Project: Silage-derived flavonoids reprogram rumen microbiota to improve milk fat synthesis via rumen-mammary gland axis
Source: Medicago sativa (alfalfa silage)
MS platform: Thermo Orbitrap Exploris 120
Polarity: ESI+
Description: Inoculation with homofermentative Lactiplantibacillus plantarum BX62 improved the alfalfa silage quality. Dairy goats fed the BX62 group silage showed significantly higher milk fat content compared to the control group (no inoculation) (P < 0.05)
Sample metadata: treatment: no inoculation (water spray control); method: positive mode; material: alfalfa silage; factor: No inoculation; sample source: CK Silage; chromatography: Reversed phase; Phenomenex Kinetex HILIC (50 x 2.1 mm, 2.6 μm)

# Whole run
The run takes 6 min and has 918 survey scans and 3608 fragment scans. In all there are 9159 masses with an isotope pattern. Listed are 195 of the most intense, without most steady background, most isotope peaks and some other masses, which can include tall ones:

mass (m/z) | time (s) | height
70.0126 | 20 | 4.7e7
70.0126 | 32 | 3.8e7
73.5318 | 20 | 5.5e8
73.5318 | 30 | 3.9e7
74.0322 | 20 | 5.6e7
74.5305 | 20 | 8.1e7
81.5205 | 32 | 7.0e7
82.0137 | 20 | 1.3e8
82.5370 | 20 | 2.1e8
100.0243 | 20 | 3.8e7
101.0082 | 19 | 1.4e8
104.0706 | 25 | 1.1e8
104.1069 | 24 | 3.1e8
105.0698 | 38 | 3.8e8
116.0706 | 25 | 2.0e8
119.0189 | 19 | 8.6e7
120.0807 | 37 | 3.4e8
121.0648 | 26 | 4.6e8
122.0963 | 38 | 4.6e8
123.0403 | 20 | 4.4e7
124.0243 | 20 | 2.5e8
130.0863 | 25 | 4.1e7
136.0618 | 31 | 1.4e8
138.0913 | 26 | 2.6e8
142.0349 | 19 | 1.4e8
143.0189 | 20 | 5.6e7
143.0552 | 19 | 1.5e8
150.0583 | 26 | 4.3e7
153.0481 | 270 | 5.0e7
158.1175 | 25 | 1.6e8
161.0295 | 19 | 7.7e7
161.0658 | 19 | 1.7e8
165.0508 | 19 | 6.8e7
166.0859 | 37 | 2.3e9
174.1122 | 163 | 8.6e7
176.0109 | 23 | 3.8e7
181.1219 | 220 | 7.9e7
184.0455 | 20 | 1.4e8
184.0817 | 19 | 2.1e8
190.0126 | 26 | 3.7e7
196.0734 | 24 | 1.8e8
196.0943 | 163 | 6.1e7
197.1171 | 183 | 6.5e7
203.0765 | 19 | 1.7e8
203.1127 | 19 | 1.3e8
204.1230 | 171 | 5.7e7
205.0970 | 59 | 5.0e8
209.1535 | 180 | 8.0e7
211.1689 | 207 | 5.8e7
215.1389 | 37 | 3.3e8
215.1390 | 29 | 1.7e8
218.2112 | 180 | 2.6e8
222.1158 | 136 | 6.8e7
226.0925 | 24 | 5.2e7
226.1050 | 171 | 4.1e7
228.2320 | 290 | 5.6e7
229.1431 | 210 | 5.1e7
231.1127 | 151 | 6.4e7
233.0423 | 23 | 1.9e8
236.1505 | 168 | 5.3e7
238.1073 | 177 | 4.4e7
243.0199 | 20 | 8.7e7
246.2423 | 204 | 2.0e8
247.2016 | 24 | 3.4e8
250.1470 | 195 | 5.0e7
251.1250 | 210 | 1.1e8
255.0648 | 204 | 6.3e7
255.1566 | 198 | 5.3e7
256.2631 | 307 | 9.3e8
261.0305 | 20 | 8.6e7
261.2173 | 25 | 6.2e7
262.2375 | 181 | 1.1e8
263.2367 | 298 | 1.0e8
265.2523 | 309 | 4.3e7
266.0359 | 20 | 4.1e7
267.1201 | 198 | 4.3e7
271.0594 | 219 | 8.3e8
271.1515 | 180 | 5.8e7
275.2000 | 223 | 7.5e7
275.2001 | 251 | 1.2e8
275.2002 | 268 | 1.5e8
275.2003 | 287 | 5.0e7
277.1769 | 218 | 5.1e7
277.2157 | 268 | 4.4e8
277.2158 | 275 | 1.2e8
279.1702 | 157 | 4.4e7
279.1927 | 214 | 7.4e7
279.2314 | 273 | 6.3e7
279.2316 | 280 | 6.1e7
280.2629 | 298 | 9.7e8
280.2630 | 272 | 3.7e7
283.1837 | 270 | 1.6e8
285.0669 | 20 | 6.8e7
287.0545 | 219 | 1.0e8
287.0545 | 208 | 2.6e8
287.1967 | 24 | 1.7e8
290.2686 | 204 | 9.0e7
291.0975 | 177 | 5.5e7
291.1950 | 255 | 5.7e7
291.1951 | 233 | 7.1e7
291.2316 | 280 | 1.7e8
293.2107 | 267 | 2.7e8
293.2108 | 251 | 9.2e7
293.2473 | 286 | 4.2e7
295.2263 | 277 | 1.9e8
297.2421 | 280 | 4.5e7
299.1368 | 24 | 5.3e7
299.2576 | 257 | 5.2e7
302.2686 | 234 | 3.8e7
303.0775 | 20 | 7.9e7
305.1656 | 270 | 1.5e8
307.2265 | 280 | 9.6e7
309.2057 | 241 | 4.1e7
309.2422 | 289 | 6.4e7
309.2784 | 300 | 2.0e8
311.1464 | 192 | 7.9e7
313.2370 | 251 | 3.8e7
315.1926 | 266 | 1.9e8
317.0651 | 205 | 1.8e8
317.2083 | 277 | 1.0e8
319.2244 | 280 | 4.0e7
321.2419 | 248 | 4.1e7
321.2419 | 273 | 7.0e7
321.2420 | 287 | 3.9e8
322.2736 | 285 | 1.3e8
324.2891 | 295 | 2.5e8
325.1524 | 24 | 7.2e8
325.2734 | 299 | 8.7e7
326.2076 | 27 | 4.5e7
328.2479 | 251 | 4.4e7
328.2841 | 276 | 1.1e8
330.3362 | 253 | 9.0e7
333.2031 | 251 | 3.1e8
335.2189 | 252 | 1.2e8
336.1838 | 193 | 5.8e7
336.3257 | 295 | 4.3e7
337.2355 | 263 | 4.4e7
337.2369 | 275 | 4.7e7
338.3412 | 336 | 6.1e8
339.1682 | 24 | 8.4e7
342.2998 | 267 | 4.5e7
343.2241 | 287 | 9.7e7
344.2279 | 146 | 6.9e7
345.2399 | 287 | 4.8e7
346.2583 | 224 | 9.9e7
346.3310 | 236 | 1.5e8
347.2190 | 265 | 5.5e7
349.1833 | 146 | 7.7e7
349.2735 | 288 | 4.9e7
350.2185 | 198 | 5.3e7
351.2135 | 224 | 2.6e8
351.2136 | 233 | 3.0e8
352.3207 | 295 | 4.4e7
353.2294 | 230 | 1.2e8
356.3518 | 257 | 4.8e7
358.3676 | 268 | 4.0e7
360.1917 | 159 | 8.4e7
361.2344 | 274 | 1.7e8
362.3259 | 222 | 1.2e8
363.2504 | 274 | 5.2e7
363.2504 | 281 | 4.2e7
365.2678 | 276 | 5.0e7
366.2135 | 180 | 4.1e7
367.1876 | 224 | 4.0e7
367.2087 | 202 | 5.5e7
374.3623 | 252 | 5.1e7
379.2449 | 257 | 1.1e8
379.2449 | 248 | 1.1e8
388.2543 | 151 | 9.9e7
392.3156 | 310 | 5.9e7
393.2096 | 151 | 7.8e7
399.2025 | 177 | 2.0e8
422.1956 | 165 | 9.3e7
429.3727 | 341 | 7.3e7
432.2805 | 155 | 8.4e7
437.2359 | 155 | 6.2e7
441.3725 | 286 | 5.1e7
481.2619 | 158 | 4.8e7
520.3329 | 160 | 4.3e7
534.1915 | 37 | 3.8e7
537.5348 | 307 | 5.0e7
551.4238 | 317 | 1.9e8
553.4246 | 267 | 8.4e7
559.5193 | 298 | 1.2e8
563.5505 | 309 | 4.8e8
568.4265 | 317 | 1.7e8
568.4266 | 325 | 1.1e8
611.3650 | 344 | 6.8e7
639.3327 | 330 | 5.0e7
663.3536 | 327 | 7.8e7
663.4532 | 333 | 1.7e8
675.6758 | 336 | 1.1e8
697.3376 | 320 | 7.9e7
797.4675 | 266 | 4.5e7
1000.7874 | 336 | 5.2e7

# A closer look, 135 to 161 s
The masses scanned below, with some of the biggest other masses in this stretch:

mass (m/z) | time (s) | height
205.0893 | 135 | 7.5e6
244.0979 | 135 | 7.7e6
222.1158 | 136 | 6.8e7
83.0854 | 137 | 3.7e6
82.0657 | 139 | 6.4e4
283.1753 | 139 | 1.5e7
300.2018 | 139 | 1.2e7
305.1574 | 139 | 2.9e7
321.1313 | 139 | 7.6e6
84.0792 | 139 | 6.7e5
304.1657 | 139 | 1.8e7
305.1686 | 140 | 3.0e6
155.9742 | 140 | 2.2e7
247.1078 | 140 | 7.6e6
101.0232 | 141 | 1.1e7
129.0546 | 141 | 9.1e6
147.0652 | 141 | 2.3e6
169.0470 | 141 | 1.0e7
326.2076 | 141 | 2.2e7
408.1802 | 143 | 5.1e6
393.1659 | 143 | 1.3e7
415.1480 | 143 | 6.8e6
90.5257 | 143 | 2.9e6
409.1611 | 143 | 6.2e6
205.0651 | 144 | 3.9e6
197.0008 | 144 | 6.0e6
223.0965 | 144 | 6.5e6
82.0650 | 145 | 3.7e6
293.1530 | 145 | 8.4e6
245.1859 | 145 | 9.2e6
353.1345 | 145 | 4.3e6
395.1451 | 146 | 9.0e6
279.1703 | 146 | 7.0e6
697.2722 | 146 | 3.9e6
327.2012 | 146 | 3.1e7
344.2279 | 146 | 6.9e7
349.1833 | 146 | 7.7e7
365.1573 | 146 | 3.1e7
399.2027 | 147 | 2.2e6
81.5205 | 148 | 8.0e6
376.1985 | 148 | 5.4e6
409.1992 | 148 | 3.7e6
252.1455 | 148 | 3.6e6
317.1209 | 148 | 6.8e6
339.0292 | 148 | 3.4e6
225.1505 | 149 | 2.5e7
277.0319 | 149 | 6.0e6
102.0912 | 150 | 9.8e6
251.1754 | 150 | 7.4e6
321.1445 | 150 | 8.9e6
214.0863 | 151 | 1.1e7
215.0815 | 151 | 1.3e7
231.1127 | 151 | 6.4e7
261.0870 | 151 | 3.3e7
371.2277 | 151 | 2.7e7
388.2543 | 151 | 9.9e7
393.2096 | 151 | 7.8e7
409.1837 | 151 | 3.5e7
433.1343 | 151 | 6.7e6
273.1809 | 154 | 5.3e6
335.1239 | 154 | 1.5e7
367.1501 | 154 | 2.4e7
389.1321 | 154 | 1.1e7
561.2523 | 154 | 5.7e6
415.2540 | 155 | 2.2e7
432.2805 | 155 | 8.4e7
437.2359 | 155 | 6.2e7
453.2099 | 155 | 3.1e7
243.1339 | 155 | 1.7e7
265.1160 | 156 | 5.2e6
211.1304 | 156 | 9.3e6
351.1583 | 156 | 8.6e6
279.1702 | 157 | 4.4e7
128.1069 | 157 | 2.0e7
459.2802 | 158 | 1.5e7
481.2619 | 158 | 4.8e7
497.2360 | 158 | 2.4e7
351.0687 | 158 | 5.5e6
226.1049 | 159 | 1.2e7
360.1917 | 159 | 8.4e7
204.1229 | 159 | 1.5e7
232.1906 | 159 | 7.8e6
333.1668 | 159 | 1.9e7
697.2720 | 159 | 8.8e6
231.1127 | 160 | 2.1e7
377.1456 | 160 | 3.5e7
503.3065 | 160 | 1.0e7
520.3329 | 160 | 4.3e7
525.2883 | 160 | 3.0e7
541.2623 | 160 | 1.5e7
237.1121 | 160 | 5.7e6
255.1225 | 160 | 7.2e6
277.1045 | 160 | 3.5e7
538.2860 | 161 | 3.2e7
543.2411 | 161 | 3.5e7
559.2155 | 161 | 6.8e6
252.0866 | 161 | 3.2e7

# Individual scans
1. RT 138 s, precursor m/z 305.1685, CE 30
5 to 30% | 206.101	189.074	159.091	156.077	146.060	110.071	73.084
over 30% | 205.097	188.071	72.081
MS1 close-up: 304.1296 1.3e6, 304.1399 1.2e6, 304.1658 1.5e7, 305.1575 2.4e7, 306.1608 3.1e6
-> [M+H]+ of C16H21N3O3; probably Val-trp, CC(C)C(N)C(=O)NC(Cc1c[nH]c2ccccc12)C(=O)O or a near isomer. Likely class: Carboxylic acids and derivatives. The selected precursor is its M+1 isotope peak. The spectrum may be mixed.

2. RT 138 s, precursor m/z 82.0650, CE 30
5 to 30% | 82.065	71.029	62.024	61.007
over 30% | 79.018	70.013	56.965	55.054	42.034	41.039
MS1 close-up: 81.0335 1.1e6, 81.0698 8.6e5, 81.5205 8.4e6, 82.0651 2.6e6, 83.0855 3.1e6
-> Ion formula probably C5H8N+. Another ion of the same compound would help confirm this. Some main peaks are unassigned, so the spectrum may be mixed. The spectrum may be mixed.

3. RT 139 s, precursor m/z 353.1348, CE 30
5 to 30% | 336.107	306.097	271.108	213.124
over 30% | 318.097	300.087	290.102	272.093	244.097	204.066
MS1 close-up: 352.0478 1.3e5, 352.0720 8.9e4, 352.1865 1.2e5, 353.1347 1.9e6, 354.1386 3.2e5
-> Ion formula probably C16H21N2O7+.
Peaks: 336.107 = C16H18NO7+ (loss of NH3); 318.097 = C16H16NO6+ (loss of H2O + NH3); 306.097 = C15H16NO6+ (loss of CH5NO); 300.087 = C16H14NO5+ (loss of 2 H2O + NH3); 290.102 = C15H16NO5+ (loss of CH5NO2); 272.093 = C15H14NO4+; 271.108 = C15H15N2O3+; 244.097 = C14H14NO3+; 213.124 = C10H17N2O3+; 204.066 = C11H10NO3+

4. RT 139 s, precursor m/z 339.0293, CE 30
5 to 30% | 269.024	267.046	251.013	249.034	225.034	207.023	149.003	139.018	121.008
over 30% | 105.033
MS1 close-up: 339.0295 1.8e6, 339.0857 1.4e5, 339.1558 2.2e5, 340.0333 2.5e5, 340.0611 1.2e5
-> Unassigned.

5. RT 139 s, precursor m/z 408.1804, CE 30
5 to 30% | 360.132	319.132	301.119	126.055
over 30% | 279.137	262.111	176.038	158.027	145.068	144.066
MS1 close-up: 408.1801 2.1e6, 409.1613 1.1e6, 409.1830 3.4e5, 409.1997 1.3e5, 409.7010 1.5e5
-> Ion formula probably C16H30N3O7S+.
Peaks: 319.132 = C13H23N2O5S+ (loss of C3H7NO2); 279.137 = C11H23N2O4S+; 262.111 = C11H20NO4S+; 176.038 = C6H10NO3S+; 158.027 = C6H8NO2S+; 145.068 = C7H13OS+; 144.066 = C6H10NO3+; 126.055 = C6H8NO2+

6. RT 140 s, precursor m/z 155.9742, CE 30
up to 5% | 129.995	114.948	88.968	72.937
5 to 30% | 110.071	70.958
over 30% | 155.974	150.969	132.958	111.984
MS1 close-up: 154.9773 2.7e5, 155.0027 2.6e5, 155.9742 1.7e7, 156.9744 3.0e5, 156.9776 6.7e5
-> Reads as inorganic or metal-containing ion.

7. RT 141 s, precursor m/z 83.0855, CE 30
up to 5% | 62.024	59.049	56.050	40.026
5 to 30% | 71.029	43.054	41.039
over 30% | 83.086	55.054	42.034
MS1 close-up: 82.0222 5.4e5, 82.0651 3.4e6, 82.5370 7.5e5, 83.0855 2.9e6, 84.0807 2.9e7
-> Composition C6H11+; not identified further.
Peaks: 83.086 = C6H11+ (precursor); 55.054 = C4H7+ (loss of C2H4); 43.054 = C3H7+ (loss of C3H4); 41.039 = C3H5+ (loss of C3H6)

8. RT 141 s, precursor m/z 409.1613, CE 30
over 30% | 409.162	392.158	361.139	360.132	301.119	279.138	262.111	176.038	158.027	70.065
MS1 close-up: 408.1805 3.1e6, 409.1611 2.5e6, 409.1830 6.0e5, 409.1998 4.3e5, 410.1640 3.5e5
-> Low-mass fragments fit 70.065 C4H8N+. Often a marker: 70.065 (proline immonium); isomers are possible.

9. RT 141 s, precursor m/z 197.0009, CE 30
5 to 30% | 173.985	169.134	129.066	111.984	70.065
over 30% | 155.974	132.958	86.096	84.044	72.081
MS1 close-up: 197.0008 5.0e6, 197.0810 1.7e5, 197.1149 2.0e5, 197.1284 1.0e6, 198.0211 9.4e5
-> No annotation.

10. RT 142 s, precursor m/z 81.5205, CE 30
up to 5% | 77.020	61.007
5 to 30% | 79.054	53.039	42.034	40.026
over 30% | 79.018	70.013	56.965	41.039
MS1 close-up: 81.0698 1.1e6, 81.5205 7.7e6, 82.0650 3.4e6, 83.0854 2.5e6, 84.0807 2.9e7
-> Unassigned.

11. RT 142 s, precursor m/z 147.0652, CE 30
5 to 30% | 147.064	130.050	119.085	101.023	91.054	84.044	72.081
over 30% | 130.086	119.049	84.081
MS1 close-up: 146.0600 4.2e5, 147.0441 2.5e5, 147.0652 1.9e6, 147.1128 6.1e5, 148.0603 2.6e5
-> Neutral losses: C2H6O to 101.023. Low-mass fragments fit 101.023 C4H5O3+, 84.081 C5H10N+, 84.044 C4H6NO+. Often a marker: 84.081 (lysine or pipecolate immonium), 84.044 (glutamate or glutamine fragment); isomers are possible.

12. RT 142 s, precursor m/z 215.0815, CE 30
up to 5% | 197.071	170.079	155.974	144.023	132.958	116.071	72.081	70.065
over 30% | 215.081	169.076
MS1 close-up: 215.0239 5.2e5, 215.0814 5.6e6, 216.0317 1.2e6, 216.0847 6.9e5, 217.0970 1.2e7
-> Ion C12H11N2O2+, likely [M+H]+ of C12H10N2O2; structure open.
Chance of each structure for C12H10N2O2 [M+H]+: 4,9-dihydro-3H-pyrido[3,4-b]indole-3-carboxylic acid, O=C(O)C1Cc2c([nH]c3ccccc23)C=N1, p=0.46; 2,3-dihydro-1H-perimidine-2-carboxylic acid, O=C(O)C1Nc2cccc3cccc(c23)N1, p=0.04; other, p=0.50
Peaks: 215.081 = C12H11N2O2+ (precursor); 169.076 = C11H9N2+ (loss of CH2O2)

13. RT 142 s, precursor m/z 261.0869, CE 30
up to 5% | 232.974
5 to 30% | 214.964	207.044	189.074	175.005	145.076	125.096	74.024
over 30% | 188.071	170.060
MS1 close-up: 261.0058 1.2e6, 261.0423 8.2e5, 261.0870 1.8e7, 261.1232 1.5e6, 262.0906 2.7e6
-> Tentatively O=C(O)C1Cc2c([nH]c3ccccc23)C(C(=O)O)N1 (C13H12N2O4, [M+H]+).
Chance of each structure for C13H12N2O4 [M+H]+: O=C(O)C1Cc2c([nH]c3ccccc23)C(C(=O)O)N1, p=0.70; other, p=0.30
Peaks: 188.071 = C11H10NO2+ (loss of C2H3NO2); 170.060 = C11H8NO+ (loss of C2H5NO3); 145.076 = C9H9N2+; 74.024 = C2H4NO2+

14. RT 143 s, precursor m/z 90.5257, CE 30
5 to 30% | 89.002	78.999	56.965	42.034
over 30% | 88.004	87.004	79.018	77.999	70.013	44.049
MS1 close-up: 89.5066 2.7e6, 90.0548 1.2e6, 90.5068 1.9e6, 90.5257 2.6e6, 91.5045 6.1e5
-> No annotation. The spectrum may be mixed.

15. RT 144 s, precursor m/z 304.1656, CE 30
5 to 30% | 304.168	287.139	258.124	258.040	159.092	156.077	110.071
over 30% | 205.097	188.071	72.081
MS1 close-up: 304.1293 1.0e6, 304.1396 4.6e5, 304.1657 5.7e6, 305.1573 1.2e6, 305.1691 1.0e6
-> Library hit: Val-trp; C16H21N3O3; [M+H]+; CC(C)C(N)C(=O)NC(Cc1c[nH]c2ccccc12)C(=O)O. Class: Organic acids and derivatives / Carboxylic acids and derivatives.
Peaks: 304.168 = C16H22N3O3+ (precursor); 287.139 = C16H19N2O3+ (loss of NH3); 205.097 = C11H13N2O2+ (*NC(Cc1c[nH]c2ccccc12)C(=O)O); 188.071 = C11H10NO2+ (*C(Cc1c[nH]c2ccccc12)C(=O)O); 159.092 = C10H11N2+ tryptophan immonium; 156.077 = C6H10N3O2+; 110.071 = C5H8N3+; 72.081 = C4H10N+ valine immonium

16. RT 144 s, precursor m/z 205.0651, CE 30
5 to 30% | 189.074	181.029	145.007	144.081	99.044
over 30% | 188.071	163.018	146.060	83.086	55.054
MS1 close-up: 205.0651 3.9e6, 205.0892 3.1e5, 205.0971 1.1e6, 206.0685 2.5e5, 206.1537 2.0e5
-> Probably not a sample metabolite as such: calcium adduct ion, CaC9H13N2O+.

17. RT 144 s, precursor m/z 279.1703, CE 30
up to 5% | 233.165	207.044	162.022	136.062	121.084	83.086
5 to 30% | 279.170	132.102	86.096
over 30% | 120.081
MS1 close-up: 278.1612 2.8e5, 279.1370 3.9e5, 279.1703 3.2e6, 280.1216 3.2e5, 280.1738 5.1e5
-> Level 2: H-Phe-Leu-OH | C15H22N2O3 | [M+H]+ | CC(C)CC(NC(=O)C(N)Cc1ccccc1)C(=O)O Alternative with the same formula: Phenylalanylisoleucine (CCC(C)C(NC(=O)C(N)Cc1ccccc1)C(=O)O). Belongs to Carboxylic acids and derivatives.
Peaks: 279.170 = C15H23N2O3+ (precursor); 233.165 = C14H21N2O+ (loss of CH2O2); 132.102 = C6H14NO2+; 120.081 = C8H10N+; 86.096 = C5H12N+

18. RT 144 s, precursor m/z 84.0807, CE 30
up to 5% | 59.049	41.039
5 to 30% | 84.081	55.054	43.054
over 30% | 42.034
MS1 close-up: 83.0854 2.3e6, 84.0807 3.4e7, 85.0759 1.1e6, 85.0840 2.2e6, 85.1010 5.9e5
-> Ion C5H10N+, likely [M+H]+ of C5H9N; structure open. Likely class: Organonitrogen compounds.
Chance of each structure for C5H9N [M+H]+: Isovaleronitrile, CC(C)CC#N, p=0.32; other, p=0.68
Peaks: 84.081 = C5H10N+ (precursor); 55.054 = C4H7+ (loss of CH3N); 43.054 = C3H7+ (loss of C2H3N); 42.034 = C2H4N+ (loss of C3H6)

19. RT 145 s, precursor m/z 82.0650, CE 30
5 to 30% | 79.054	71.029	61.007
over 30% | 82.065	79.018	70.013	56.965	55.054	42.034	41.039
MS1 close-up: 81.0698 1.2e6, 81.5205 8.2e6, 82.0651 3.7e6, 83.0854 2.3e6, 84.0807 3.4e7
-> Ion formula probably C5H8N+. The call may need more than this one scan. Some main peaks are unassigned, so the spectrum may be mixed. The spectrum may be mixed.

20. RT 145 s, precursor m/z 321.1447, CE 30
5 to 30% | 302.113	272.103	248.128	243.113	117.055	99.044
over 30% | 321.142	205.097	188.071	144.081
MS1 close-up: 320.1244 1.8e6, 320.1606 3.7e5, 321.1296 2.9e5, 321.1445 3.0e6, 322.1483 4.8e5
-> Ion C16H21N2O5+, likely [M+H]+ of C16H20N2O5; structure open.
Chance of each structure for C16H20N2O5 [M+H]+: NC(Cc1cn(C2CC(O)C(CO)O2)c2ccccc12)C(=O)O (in silico), p=0.17; other, p=0.83
Peaks: 321.142 = C16H21N2O5+ (precursor); 248.128 = C14H18NO3+ (loss of C2H3NO2); 243.113 = C14H15N2O2+ (loss of C2H6O3); 205.097 = C11H13N2O2+; 188.071 = C11H10NO2+; 144.081 = C10H10N+; 117.055 = C5H9O3+; 99.044 = C5H7O2+

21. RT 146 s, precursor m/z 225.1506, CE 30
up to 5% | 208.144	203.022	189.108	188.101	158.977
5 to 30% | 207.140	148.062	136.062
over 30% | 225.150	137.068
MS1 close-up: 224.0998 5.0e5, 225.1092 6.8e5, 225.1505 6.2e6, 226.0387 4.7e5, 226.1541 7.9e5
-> Neutral losses: H2O to 207.140.

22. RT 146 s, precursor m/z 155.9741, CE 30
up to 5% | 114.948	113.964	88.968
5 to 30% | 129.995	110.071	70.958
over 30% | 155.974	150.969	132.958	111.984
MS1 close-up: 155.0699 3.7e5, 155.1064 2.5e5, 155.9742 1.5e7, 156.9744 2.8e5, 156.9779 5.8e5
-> Reads as inorganic or metal-containing ion.

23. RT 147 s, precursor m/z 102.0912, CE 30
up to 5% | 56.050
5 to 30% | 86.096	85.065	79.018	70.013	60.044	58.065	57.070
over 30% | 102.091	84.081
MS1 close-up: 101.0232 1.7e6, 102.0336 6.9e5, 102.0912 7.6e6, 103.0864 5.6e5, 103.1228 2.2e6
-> Composition C5H12NO+; not identified further.
Peaks: 102.091 = C5H12NO+ (precursor); 85.065 = C5H9O+ (loss of NH3); 84.081 = C5H10N+ (loss of H2O); 60.044 = C2H6NO+ (loss of C3H6); 58.065 = C3H8N+ (loss of C2H4O); 57.070 = C4H9+ (loss of CH3NO); 56.050 = C3H6N+ (loss of C2H6O)

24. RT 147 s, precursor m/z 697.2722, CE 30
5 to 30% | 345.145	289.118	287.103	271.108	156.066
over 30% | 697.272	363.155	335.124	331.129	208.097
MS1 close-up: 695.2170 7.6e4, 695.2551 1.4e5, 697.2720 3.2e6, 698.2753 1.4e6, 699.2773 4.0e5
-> Low-mass fragments fit 156.066 C7H10NO3+.

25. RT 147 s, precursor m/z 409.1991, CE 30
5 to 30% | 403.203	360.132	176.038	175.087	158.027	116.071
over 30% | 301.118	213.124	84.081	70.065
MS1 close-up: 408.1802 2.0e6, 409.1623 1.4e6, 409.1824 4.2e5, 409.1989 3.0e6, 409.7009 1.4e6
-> Low-mass fragments fit 116.071 C5H10NO2+, 84.081 C5H10N+, 70.065 C4H8N+. Often a marker: 84.081 (lysine or pipecolate immonium), 70.065 (proline immonium); isomers are possible. The spectrum may be mixed.

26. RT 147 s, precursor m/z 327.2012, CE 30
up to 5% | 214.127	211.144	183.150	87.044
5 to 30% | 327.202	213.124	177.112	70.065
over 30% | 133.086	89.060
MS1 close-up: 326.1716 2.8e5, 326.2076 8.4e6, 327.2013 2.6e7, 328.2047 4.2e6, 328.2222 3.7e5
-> C14H30O8, seen as [M+H]+; assigned to heptaethylene glycol, OCCOCCOCCOCCOCCOCCOCCO.
Chance of each structure for C14H30O8 [M+H]+: heptaethylene glycol, OCCOCCOCCOCCOCCOCCOCCO, p=0.93; other, p=0.07
Peaks: 327.202 = C14H31O8+ (precursor); 177.112 = C8H17O4+ (*CCOCCOCCOCCO); 133.086 = C6H13O3+ (*CCOCCOCCO); 89.060 = C4H9O2+ (*CCOCCO)

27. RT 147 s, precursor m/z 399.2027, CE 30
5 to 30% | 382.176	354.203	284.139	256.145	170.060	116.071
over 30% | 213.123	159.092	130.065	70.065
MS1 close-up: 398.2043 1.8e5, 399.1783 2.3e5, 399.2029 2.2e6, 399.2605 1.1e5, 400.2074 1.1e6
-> [M+H]+ of C21H26N4O4; probably NC(Cc1c[nH]c2ccccc12)C(=O)N1CCCC1C(=O)N1CCCC1C(=O)O or a near isomer. Likely class: Polypeptides.
Peaks: 382.176 = C21H24N3O4+ (loss of NH3); 284.139 = C16H18N3O2+; 256.145 = C15H18N3O+; 213.123 = C10H17N2O3+; 170.060 = C11H8NO+; 159.092 = C10H11N2+; 130.065 = C9H8N+; 116.071 = C5H10NO2+; 70.065 = C4H8N+

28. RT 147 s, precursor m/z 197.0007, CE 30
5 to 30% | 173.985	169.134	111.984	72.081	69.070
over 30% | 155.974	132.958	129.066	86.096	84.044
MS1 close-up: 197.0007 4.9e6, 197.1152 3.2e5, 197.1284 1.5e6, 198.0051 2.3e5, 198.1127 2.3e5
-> Unknown.

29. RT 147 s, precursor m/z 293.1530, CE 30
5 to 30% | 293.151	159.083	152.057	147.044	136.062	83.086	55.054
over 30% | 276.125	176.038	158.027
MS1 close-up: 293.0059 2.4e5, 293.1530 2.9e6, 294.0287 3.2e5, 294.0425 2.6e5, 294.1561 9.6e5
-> Low-mass fragments fit 136.062 C5H6N5+, 83.086 C6H11+, 55.054 C4H7+.

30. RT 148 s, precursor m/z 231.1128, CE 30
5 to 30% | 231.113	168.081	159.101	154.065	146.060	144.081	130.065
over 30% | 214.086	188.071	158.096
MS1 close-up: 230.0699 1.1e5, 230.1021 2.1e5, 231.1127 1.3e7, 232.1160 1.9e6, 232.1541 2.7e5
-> C13H14N2O2, seen as [M+H]+. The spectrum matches Tetrahydroharman-3-carboxylic acid, CC1NC(C(=O)O)Cc2c1[nH]c1ccccc21 (MSI level 2). (Harmala alkaloids).
Peaks: 231.113 = C13H15N2O2+ (precursor); 214.086 = C13H12NO2+ (loss of NH3); 188.071 = C11H10NO2+ (loss of C2H5N); 168.081 = C12H10N+ (loss of CH5NO2); 158.096 = C11H12N+ (loss of C2H3NO2); 154.065 = C11H8N+ (loss of C2H7NO2); 146.060 = C9H8NO+ (loss of C4H7NO); 144.081 = C10H10N+ (loss of C3H5NO2); 130.065 = C9H8N+ indolylmethyl (quinolinium)

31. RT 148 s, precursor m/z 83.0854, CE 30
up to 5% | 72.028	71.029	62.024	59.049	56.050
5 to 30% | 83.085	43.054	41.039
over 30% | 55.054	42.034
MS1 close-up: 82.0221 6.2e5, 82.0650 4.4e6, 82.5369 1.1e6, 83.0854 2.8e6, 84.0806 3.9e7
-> Composition C6H11+; not identified further. Some main peaks are unassigned, so the spectrum may be mixed.

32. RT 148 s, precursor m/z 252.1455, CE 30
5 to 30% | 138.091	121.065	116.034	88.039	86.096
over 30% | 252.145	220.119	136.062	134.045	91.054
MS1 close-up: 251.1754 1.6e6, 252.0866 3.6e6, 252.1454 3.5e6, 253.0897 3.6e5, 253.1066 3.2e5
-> Neutral losses: CH4O to 220.119. Low-mass fragments fit 136.062 C5H6N5+, 91.054 C7H7+, 88.039 C3H6NO2+, 86.096 C5H12N+. Often a marker: 136.062 (protonated adenine), 91.054 (benzyl or tropylium), 86.096 (leucine or isoleucine immonium); isomers are possible. The spectrum may be mixed.

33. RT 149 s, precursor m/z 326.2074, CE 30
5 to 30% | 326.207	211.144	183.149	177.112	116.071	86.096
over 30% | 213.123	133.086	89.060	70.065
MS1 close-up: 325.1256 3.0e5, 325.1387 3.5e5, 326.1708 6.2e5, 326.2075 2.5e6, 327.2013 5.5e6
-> Ion C16H28N3O4+, likely [M+H]+ of C16H27N3O4; structure open. Likely class: Polypeptides.
Chance of each structure for C16H27N3O4 [M+H]+: Ile-Pro-Pro, CCC(C)C(N)C(=O)N1CCCC1C(=O)N1CCCC1C(=O)O, p=0.22; Leu-Pro-Pro, CC(C)CC(N)C(=O)N1CCCC1C(=O)N1CCCC1C(=O)O, p=0.14; other, p=0.64
Peaks: 326.207 = C16H28N3O4+ (precursor); 213.123 = C10H17N2O3+; 211.144 = C11H19N2O2+; 183.149 = C10H19N2O+; 116.071 = C5H10NO2+; 86.096 = C5H12N+; 70.065 = C4H8N+

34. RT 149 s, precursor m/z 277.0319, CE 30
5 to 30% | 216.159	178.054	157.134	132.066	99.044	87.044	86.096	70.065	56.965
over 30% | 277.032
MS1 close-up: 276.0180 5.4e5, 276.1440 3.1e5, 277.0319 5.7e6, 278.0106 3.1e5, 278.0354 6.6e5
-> Low-mass fragments fit 132.066 C5H10NO3+, 99.044 C5H7O2+, 87.044 C4H7O2+, 70.065 C4H8N+. Often a marker: 70.065 (proline immonium); isomers are possible.

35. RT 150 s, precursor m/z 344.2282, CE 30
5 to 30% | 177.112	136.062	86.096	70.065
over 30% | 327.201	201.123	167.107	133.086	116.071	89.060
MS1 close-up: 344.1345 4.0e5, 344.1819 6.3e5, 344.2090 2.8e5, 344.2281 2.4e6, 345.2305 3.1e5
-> Comes out with scan 26, and together they fit one molecule, C14H30O8, as [M+H]+ there and [M+NH4]+ here. The ion is then C14H34NO8+.
Peaks: 327.201 = C14H31O8+ (loss of NH3); 177.112 = C8H17O4+; 167.107 = C10H15O2+; 133.086 = C6H13O3+; 89.060 = C4H9O2+

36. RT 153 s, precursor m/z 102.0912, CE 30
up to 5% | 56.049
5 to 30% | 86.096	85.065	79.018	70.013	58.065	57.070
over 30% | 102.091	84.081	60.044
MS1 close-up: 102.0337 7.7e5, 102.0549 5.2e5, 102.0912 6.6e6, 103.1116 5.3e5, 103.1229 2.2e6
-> Composition C5H12NO+; not identified further.
Peaks: 102.091 = C5H12NO+ (precursor); 85.065 = C5H9O+ (loss of NH3); 84.081 = C5H10N+ (loss of H2O); 60.044 = C2H6NO+ (loss of C3H6); 58.065 = C3H8N+ (loss of C2H4O); 57.070 = C4H9+ (loss of CH3NO); 56.049 = C3H6N+ (loss of C2H6O)

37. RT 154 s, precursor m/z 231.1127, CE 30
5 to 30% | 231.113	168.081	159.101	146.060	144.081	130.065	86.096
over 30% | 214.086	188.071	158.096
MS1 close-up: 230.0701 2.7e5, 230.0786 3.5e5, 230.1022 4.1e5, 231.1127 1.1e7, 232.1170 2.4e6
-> [M+H]+, C13H14N2O2, CC1NC(C(=O)O)Cc2c1[nH]c1ccccc21, Tetrahydroharman-3-carboxylic acid [level 2].
Peaks: 231.113 = C13H15N2O2+ (precursor); 214.086 = C13H12NO2+ (loss of NH3); 188.071 = C11H10NO2+ (loss of C2H5N); 168.081 = C12H10N+ (loss of CH5NO2); 158.096 = C11H12N+ (loss of C2H3NO2); 146.060 = C9H8NO+ (loss of C4H7NO); 144.081 = C10H10N+ (loss of C3H5NO2); 130.065 = C9H8N+ indolylmethyl (quinolinium)

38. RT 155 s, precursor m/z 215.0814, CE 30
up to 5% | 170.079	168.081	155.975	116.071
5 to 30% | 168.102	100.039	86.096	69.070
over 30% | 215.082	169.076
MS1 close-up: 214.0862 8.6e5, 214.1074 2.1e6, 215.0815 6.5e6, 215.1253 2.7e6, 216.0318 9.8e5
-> Ion C12H11N2O2+, likely [M+H]+ of C12H10N2O2; structure open.
Chance of each structure for C12H10N2O2 [M+H]+: 4,9-dihydro-3H-pyrido[3,4-b]indole-3-carboxylic acid, O=C(O)C1Cc2c([nH]c3ccccc23)C=N1, p=0.49; other, p=0.51
Peaks: 215.082 = C12H11N2O2+ (precursor); 169.076 = C11H9N2+ (loss of CH2O2); 100.039 = C4H6NO2+

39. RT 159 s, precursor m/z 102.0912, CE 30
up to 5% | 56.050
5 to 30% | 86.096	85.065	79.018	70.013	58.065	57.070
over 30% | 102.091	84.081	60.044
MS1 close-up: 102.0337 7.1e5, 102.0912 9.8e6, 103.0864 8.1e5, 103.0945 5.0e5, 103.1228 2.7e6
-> Composition C5H12NO+; not identified further.
Peaks: 102.091 = C5H12NO+ (precursor); 85.065 = C5H9O+ (loss of NH3); 84.081 = C5H10N+ (loss of H2O); 60.044 = C2H6NO+ (loss of C3H6); 58.065 = C3H8N+ (loss of C2H4O); 57.070 = C4H9+ (loss of CH3NO); 56.050 = C3H6N+ (loss of C2H6O)

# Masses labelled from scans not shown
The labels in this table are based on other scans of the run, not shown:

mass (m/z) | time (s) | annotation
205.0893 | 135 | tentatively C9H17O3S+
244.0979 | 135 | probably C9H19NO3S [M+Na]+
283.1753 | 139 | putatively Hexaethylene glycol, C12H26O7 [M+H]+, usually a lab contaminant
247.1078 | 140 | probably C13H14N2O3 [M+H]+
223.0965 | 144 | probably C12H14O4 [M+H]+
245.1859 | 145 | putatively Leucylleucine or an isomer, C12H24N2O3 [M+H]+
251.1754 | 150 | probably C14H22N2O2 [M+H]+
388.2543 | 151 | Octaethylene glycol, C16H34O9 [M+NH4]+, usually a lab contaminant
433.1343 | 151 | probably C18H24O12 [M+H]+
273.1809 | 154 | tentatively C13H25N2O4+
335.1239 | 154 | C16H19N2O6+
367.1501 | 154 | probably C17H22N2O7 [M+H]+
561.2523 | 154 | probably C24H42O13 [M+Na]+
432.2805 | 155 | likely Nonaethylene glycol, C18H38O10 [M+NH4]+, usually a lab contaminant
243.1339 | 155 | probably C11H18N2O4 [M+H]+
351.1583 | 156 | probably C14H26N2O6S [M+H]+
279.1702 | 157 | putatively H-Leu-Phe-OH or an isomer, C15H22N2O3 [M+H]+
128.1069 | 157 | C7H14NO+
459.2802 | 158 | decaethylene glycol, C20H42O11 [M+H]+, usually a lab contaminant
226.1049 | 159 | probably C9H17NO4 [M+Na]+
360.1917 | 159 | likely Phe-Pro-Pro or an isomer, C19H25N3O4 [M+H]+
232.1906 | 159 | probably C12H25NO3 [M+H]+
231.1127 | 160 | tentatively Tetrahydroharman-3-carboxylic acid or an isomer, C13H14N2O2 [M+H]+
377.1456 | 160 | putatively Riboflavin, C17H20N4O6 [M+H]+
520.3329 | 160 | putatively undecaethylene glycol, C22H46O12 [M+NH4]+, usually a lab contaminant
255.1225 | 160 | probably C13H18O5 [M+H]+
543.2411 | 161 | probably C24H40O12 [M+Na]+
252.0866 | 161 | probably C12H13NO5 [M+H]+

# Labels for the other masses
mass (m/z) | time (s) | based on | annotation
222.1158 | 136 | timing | probably [M+H]+ of the molecule that gives 244.0979 (C9H19NO3S)
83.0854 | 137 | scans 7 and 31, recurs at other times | C6H11+ (perhaps background, or a peak's tail)
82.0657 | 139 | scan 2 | tentatively C5H8N+ (the spectrum may be mixed)
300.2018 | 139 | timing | probably [M+NH4]+ of the molecule that gives 283.1753 (putatively Hexaethylene glycol), usually a lab contaminant
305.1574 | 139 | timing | probably [M+Na]+ of the molecule that gives 283.1753 (putatively Hexaethylene glycol), usually a lab contaminant
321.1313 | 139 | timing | probably [M+K]+ of the molecule that gives 283.1753 (putatively Hexaethylene glycol), usually a lab contaminant
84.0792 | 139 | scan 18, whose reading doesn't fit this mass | no label
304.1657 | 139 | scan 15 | putatively Val-trp, C16H21N3O3 [M+H]+
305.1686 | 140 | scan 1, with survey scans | probably an isotope peak of 304.1657
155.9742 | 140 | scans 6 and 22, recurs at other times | probably an inorganic or metal-containing ion (perhaps background, or a peak's tail)
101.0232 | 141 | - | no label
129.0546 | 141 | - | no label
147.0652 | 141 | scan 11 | no label
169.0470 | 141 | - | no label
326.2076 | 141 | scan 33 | probably C16H27N3O4 [M+H]+
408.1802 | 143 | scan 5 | tentatively C16H30N3O7S+
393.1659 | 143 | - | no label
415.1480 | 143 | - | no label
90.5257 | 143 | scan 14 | no label
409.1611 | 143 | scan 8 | no label
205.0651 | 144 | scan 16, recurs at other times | probably a calcium adduct ion (perhaps background, or a peak's tail)
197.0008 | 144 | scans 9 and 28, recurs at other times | no label (perhaps background, or a peak's tail)
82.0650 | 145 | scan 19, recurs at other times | tentatively C5H8N+ (the spectrum may be mixed) (perhaps background, or a peak's tail)
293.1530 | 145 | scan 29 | no label
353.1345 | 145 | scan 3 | tentatively C16H21N2O7+
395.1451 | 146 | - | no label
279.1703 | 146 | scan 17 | putatively H-Phe-Leu-OH or an isomer, C15H22N2O3 [M+H]+
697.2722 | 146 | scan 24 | no label
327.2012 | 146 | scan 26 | heptaethylene glycol, C14H30O8 [M+H]+, usually a lab contaminant
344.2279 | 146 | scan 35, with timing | probably [M+NH4]+ of the molecule that gives 327.2012 (heptaethylene glycol), usually a lab contaminant
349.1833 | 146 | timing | probably [M+Na]+ of the molecule that gives 327.2012 (heptaethylene glycol), usually a lab contaminant
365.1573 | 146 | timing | probably [M+K]+ of the molecule that gives 327.2012 (heptaethylene glycol), usually a lab contaminant
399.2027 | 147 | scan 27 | likely NC(Cc1c[nH]c2ccccc12)C(=O)N1CCCC1C(=O)N1CCCC1C(=O)O or an isomer, C21H26N4O4 [M+H]+
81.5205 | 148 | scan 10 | no label
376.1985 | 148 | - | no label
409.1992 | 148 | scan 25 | no label
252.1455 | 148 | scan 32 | no label
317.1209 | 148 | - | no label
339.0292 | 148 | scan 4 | no label
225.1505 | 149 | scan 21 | no label
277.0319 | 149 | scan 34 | no label
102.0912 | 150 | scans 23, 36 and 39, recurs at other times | C5H12NO+ (perhaps background, or a peak's tail)
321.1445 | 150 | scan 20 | probably C16H20N2O5 [M+H]+
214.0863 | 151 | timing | probably [M+H-NH3]+ of the molecule that gives 231.1127 (putatively Tetrahydroharman-3-carboxylic acid)
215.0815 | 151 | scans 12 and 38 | probably C12H10N2O2 [M+H]+
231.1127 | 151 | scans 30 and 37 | putatively Tetrahydroharman-3-carboxylic acid, C13H14N2O2 [M+H]+
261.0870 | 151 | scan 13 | tentatively O=C(O)C1Cc2c([nH]c3ccccc23)C(C(=O)O)N1, C13H12N2O4 [M+H]+
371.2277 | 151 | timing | probably [M+H]+ of the molecule that gives 388.2543 (Octaethylene glycol), usually a lab contaminant
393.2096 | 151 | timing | probably [M+Na]+ of the molecule that gives 388.2543 (Octaethylene glycol), usually a lab contaminant
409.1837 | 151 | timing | probably [M+K]+ of the molecule that gives 388.2543 (Octaethylene glycol), usually a lab contaminant
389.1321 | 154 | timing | probably [M+Na]+ of the molecule that gives 367.1501 (C17H22N2O7)
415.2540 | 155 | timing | probably [M+H]+ of the molecule that gives 432.2805 (likely Nonaethylene glycol), usually a lab contaminant
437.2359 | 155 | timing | probably [M+Na]+ of the molecule that gives 432.2805 (likely Nonaethylene glycol), usually a lab contaminant
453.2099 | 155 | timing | probably [M+K]+ of the molecule that gives 432.2805 (likely Nonaethylene glycol), usually a lab contaminant
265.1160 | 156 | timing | probably [M+Na]+ of the molecule that gives 243.1339 (C11H18N2O4)
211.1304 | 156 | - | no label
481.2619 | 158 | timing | probably [M+Na]+ of the molecule that gives 459.2802 (decaethylene glycol), usually a lab contaminant
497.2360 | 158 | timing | probably [M+K]+ of the molecule that gives 459.2802 (decaethylene glycol), usually a lab contaminant
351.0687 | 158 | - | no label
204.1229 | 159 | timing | probably [M+H]+ of the molecule that gives 226.1049 (C9H17NO4)
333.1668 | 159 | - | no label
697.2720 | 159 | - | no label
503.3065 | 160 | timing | probably [M+H]+ of the molecule that gives 520.3329 (putatively undecaethylene glycol), usually a lab contaminant
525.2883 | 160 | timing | probably [M+Na]+ of the molecule that gives 520.3329 (putatively undecaethylene glycol), usually a lab contaminant
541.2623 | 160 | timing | probably [M+K]+ of the molecule that gives 520.3329 (putatively undecaethylene glycol), usually a lab contaminant
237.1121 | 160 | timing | probably [M+H-H2O]+ of the molecule that gives 255.1225 (C13H18O5)
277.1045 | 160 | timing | probably [M+Na]+ of the molecule that gives 255.1225 (C13H18O5)
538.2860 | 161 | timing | probably [M+NH4]+ of the molecule that gives 543.2411 (C24H40O12)
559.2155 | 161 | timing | probably [M+K]+ of the molecule that gives 543.2411 (C24H40O12)

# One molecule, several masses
- At 135 s, 2 masses probably come from one molecule, C9H19NO3S: 244.0979 [M+Na]+ and 222.1158 [M+H]+.
- At 139 s, 4 masses probably come from one molecule, putatively Hexaethylene glycol (C12H26O7), usually a lab contaminant: 283.1753 [M+H]+, 305.1574 [M+Na]+, 300.2018 [M+NH4]+ and 321.1313 [M+K]+.
- At 146 s, 4 masses probably come from one molecule, heptaethylene glycol (C14H30O8), usually a lab contaminant: 327.2012 [M+H]+, 349.1833 [M+Na]+, 344.2279 [M+NH4]+ and 365.1573 [M+K]+.
- At 151 s, 2 masses probably come from one molecule, putatively Tetrahydroharman-3-carboxylic acid (C13H14N2O2): 231.1127 [M+H]+ and 214.0863 [M+H-NH3]+.
- At 151 s, 4 masses probably come from one molecule, Octaethylene glycol (C16H34O9), usually a lab contaminant: 388.2543 [M+NH4]+, 371.2277 [M+H]+, 393.2096 [M+Na]+ and 409.1837 [M+K]+.
- At 154 s, 2 masses probably come from one molecule, C17H22N2O7: 367.1501 [M+H]+ and 389.1321 [M+Na]+.
- At 155 s, 4 masses probably come from one molecule, likely Nonaethylene glycol (C18H38O10), usually a lab contaminant: 432.2805 [M+NH4]+, 415.2540 [M+H]+, 437.2359 [M+Na]+ and 453.2099 [M+K]+.
- At 155 s, 2 masses probably come from one molecule, C11H18N2O4: 243.1339 [M+H]+ and 265.1160 [M+Na]+.
- At 158 s, 3 masses probably come from one molecule, decaethylene glycol (C20H42O11), usually a lab contaminant: 459.2802 [M+H]+, 481.2619 [M+Na]+ and 497.2360 [M+K]+.
- At 159 s, 2 masses probably come from one molecule, C9H17NO4: 226.1049 [M+Na]+ and 204.1229 [M+H]+.
- At 160 s, 4 masses probably come from one molecule, putatively undecaethylene glycol (C22H46O12), usually a lab contaminant: 520.3329 [M+NH4]+, 503.3065 [M+H]+, 525.2883 [M+Na]+ and 541.2623 [M+K]+.
- At 160 s, 3 masses probably come from one molecule, C13H18O5: 255.1225 [M+H]+, 277.1045 [M+Na]+ and 237.1121 [M+H-H2O]+.
- At 161 s, 3 masses probably come from one molecule, C24H40O12: 543.2411 [M+Na]+, 538.2860 [M+NH4]+ and 559.2155 [M+K]+.